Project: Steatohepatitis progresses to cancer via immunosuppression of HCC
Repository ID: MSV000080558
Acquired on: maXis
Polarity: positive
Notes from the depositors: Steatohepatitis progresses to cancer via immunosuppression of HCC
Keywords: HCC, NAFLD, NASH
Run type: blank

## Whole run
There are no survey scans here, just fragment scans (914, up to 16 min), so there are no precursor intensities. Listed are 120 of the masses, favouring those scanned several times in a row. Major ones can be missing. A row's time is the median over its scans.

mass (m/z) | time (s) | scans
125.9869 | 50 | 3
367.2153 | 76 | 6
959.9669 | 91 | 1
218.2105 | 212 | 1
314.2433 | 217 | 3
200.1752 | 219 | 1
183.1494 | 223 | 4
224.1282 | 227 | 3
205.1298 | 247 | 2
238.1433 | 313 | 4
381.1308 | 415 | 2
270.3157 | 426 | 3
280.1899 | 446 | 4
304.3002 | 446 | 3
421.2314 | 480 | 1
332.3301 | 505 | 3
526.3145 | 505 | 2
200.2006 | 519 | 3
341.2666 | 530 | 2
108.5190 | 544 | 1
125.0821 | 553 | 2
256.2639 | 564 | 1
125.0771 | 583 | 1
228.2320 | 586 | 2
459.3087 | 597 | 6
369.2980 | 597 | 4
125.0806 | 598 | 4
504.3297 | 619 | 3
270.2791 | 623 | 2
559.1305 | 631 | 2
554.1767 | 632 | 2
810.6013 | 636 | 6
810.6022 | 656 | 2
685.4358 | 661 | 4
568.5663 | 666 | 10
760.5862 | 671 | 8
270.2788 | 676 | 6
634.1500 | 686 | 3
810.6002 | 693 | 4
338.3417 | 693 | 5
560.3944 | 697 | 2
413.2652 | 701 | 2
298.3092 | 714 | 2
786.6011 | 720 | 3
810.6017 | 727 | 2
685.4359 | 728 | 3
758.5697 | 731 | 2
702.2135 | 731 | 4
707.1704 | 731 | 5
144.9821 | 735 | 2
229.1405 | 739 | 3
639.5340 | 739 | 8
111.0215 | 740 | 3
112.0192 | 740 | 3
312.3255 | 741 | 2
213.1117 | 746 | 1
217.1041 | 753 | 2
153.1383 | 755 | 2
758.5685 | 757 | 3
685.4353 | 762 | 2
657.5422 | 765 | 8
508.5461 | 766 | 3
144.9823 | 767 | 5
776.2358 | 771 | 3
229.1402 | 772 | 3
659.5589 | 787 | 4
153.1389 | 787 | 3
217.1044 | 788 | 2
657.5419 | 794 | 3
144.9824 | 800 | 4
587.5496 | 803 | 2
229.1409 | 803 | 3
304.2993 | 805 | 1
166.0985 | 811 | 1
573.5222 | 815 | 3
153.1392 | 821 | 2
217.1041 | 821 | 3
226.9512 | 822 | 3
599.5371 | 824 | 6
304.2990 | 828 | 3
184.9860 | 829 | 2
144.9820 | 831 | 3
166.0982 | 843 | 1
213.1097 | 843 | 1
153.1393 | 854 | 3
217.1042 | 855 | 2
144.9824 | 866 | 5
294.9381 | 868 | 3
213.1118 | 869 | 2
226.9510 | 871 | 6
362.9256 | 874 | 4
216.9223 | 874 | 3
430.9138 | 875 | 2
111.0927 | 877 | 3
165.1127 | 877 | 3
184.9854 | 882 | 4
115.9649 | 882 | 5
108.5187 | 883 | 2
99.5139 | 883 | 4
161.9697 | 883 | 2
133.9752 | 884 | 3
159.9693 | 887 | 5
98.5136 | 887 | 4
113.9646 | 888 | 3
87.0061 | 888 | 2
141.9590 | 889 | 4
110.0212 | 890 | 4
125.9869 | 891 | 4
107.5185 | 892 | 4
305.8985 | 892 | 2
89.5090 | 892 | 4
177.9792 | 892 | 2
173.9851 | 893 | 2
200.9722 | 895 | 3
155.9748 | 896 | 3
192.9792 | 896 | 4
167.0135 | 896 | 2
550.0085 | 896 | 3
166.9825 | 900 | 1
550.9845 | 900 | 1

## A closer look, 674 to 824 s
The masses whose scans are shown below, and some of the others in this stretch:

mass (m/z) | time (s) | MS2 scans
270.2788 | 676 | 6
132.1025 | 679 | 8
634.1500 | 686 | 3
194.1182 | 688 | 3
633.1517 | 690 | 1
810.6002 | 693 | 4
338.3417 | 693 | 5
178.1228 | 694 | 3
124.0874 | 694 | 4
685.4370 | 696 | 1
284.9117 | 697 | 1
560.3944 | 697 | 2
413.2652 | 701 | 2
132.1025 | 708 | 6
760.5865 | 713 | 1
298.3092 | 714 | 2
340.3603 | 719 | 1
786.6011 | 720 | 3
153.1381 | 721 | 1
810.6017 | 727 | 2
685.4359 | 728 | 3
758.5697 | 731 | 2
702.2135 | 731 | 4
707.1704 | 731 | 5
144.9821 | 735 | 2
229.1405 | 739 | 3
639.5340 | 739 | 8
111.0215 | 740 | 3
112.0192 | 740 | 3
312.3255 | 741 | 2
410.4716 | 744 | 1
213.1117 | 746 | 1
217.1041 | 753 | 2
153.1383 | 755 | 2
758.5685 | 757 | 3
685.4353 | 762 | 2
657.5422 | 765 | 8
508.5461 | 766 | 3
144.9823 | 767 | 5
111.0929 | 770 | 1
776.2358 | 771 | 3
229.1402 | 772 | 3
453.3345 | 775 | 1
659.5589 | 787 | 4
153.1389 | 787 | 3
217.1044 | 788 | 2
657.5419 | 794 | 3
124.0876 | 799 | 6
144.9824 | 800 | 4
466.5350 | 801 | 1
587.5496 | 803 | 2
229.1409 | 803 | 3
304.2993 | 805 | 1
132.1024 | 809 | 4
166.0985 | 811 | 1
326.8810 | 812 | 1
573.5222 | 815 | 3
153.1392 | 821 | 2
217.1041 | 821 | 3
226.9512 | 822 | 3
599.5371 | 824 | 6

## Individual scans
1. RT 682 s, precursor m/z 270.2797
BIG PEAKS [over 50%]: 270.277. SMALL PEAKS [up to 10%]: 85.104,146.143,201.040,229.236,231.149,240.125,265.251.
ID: Tentative composition C17H36NO+. A better scan would help confirm this.

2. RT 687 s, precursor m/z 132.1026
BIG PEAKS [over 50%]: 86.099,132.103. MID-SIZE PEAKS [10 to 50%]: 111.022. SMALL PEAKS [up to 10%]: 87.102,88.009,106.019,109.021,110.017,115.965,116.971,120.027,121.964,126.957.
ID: Composition C6H14NO2+; not identified further. A better scan would help confirm this.

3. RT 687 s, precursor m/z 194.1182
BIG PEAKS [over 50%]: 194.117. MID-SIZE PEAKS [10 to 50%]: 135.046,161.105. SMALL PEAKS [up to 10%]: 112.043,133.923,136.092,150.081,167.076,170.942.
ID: Tentative composition C11H16NO2+. A better scan would help confirm this.

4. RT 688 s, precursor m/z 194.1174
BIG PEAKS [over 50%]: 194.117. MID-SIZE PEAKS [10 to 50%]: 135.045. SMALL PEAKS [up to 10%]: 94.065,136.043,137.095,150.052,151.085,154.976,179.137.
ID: Likely formula C11H15NO2 ([M+H]+, ion C11H16NO2+). (p = 0.72).
Ranked candidates for C11H15NO2 [M+H]+:
  1,3-Benzodioxolylbutanamine, CCC(N)Cc1ccc2c(c1)OCO2, p=0.10
  N-(1,3-benzodioxol-5-ylmethyl)propan-2-amine, CC(C)NCc1ccc2c(c1)OCO2, p=0.03
  none of these, p=0.87
Fragment ions:
  94.065 C6H8N+
  135.045 C8H7O2+ loss of C3H9N
  137.095 C9H13O+ loss of C2H3NO
  194.117 precursor

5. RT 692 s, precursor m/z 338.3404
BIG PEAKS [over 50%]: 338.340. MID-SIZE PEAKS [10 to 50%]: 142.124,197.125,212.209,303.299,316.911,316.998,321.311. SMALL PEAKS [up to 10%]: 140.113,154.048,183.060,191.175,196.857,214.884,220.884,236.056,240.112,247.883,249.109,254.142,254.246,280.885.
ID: Tentative composition C22H44NO+. A better scan would help confirm this.

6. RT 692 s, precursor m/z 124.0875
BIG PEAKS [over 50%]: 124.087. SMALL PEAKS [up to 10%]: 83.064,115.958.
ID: Composition C6H10N3+; not identified further. A better scan would help confirm this.

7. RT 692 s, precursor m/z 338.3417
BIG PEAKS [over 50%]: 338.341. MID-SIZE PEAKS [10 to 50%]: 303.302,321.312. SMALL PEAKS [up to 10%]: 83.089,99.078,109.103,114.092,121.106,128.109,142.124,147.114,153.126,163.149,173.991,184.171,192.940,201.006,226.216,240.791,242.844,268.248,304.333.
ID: Tentatively the lipid FA 22:1 amide (C22H43NO, [M+H]+).

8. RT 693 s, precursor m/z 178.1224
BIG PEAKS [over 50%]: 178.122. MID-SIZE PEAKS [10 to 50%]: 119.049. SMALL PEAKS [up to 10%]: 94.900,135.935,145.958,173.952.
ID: Tentative composition C11H16NO+.

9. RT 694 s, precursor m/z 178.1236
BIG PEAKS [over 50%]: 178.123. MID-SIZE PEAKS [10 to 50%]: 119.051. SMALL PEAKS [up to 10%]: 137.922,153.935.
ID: Composition C11H16NO+; not identified further. A better scan would help confirm this. (p = 0.98).
Fragment ions:
  119.051 C8H7O+ loss of C3H9N
  178.123 precursor

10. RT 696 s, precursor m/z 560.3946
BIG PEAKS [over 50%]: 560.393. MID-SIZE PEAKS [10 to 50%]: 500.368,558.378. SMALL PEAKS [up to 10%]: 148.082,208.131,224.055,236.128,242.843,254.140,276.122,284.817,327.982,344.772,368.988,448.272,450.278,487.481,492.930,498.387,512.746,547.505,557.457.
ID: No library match. Ranked ion formulas (unconfirmed): C33H54NO6+ 0.28.

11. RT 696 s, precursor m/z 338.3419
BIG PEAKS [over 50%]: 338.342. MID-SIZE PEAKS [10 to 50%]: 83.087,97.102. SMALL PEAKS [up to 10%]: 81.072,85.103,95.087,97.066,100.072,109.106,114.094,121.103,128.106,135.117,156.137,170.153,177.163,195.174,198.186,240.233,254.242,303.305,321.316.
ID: Tentative composition C22H44NO+. (p = 0.85).
Fragment ions:
  95.087 C7H11+
  97.066 C6H9O+
  97.102 C7H13+
  128.106 C7H14NO+
  135.117 C10H15+
  156.137 C9H18NO+
  170.153 C10H20NO+
  177.163 C13H21+
  195.174 C13H23O+
  198.186 C12H24NO+
  240.233 C15H30NO+ loss of C7H14
  303.305 C22H39+ loss of H2O + NH3
  321.316 C22H41O+ loss of NH3
  338.342 precursor

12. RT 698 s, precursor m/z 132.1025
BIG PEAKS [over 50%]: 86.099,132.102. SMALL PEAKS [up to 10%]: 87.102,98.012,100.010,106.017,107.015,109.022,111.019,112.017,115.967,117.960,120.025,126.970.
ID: Composition C6H14NO2+; not identified further. A better scan would help confirm this.

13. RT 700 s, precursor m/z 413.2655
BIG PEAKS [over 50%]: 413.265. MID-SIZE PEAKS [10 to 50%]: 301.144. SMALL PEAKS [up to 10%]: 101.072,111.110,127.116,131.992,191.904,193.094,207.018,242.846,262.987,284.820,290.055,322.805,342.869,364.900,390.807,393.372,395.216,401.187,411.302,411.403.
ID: Tentative composition C24H38NaO4+. A better scan would help confirm this.

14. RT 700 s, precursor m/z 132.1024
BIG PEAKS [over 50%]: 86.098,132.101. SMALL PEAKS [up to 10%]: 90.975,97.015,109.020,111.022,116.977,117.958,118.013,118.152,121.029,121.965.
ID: Composition C6H14NO2+; not identified further. A better scan would help confirm this.

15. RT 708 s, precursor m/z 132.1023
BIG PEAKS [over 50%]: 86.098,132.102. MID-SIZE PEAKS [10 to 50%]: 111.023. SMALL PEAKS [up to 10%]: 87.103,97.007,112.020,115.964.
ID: Tentatively Leucine, CC(C)CC(N)C(=O)O or a related isomer (C6H13NO2, [M+H]+). (p = 0.67). Likely class: Carboxylic acids and derivatives. A better scan would help confirm this.
Fragment ions:
  86.098 C5H12N+ loss of CH2O2
  132.102 precursor

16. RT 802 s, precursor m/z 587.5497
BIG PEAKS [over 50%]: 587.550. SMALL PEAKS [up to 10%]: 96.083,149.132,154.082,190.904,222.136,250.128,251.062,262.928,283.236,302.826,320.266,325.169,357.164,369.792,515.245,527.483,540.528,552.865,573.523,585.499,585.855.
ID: Composition C36H72N2NaO2+; not identified further. Another ion of the same compound would help confirm this.

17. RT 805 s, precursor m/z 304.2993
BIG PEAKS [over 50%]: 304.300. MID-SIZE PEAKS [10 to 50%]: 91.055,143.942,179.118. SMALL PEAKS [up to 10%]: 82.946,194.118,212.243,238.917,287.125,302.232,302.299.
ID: Tentatively Benzododecinium, CCCCCCCCCCCC[N+](C)(C)Cc1ccccc1 or a related isomer (C21H38N, [M]+).

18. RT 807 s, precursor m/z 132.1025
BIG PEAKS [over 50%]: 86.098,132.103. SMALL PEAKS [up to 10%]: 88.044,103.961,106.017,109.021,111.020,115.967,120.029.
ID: Composition C6H14NO2+; not identified further. A better scan would help confirm this.

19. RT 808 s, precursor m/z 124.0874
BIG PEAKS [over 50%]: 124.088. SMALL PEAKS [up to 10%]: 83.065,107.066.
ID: Composition C6H10N3+; not identified further. A better scan would help confirm this.

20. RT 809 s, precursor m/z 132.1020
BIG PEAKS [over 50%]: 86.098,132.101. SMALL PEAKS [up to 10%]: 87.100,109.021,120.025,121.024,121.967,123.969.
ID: Composition C6H14NO2+; not identified further. A better scan would help confirm this.

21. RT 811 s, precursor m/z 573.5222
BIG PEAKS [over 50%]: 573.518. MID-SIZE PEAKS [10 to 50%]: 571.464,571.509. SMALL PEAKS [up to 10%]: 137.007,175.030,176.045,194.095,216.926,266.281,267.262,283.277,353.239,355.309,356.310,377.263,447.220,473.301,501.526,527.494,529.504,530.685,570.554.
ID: Tentative composition C36H70NaO3+. Another ion of the same compound would help confirm this.

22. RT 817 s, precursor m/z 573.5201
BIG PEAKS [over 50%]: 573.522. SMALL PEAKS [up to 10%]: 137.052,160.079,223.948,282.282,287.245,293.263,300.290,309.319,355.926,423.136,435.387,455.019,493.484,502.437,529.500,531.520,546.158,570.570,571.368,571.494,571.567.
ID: Tentative composition C36H70NaO3+. Another ion of the same compound would help confirm this.

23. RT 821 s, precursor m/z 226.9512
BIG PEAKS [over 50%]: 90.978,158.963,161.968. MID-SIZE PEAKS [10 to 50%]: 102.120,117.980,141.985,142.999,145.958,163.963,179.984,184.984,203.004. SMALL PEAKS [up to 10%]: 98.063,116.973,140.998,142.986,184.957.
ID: Likely salt cluster ion. (p = 0.80)

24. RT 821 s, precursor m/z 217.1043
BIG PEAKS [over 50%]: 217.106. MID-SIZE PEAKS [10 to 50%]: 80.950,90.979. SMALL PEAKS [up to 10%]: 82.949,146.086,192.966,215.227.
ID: Likely inorganic or metal-containing ion. A better scan would help confirm this. (p = 0.78)

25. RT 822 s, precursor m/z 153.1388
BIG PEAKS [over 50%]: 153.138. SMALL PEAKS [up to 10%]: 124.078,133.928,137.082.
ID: Tentative composition C9H17N2+. A better scan would help confirm this.

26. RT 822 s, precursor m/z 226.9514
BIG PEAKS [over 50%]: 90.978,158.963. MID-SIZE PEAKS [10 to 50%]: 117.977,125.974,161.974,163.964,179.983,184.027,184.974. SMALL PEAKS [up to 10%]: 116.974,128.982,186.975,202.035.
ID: Likely salt cluster ion. (p = 0.80)

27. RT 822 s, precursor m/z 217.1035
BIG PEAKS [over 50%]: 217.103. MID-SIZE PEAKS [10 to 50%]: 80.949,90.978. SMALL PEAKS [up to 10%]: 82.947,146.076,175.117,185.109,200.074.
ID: Likely inorganic or metal-containing ion. (p = 0.80)

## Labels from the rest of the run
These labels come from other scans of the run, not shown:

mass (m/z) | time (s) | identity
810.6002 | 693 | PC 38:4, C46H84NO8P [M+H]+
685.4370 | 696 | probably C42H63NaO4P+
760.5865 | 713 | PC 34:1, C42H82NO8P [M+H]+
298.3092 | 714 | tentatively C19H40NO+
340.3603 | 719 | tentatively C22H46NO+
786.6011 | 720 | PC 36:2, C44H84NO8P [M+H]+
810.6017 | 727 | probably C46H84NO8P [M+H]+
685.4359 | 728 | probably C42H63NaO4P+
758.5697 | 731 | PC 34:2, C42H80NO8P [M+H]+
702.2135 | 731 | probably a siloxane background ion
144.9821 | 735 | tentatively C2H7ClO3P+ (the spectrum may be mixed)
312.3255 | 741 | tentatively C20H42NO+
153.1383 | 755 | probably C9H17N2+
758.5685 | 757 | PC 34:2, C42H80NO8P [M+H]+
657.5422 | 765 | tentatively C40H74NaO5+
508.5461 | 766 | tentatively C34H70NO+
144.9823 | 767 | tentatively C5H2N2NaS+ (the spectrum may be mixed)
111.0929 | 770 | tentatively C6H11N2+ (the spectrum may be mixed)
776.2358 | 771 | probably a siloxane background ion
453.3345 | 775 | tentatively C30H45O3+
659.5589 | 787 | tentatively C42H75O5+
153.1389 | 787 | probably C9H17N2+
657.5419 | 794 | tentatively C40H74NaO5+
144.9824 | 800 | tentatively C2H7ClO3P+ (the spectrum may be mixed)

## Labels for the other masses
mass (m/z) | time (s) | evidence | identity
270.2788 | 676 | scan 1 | tentatively C17H36NO+
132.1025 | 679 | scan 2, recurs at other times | probably C6H14NO2+ (perhaps background, or a peak's tail)
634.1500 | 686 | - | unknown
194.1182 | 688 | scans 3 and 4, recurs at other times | probably C11H15NO2 [M+H]+ (perhaps background, or a peak's tail)
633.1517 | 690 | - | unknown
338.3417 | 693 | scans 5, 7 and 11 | tentatively FA 22:1 amide, C22H43NO [M+H]+, usually a lab contaminant
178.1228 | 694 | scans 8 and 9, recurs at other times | tentatively C11H16NO+ (perhaps background, or a peak's tail)
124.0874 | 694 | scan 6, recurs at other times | probably C6H10N3+ (perhaps background, or a peak's tail)
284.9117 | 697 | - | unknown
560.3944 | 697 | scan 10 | unknown
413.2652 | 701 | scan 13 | tentatively C24H38NaO4+
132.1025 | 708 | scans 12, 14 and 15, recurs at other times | tentatively Leucine or an isomer, C6H13NO2 [M+H]+ (perhaps background, or a peak's tail)
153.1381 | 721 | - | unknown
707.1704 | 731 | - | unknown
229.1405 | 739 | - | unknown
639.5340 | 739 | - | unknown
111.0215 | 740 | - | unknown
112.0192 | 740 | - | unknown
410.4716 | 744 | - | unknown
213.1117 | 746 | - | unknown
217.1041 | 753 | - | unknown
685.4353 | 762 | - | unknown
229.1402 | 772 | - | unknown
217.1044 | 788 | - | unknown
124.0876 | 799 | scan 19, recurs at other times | probably C6H10N3+ (perhaps background, or a peak's tail)
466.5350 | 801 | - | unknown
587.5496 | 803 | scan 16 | probably C36H72N2NaO2+
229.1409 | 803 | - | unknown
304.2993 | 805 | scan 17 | tentatively Benzododecinium or an isomer, C21H38N [M]+, usually a lab contaminant
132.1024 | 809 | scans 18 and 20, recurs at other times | probably C6H14NO2+ (perhaps background, or a peak's tail)
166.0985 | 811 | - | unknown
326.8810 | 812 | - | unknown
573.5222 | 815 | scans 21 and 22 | tentatively C36H70NaO3+
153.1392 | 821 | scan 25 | tentatively C9H17N2+
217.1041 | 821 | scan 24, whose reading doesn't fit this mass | unknown
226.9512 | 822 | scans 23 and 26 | probably a salt cluster ion
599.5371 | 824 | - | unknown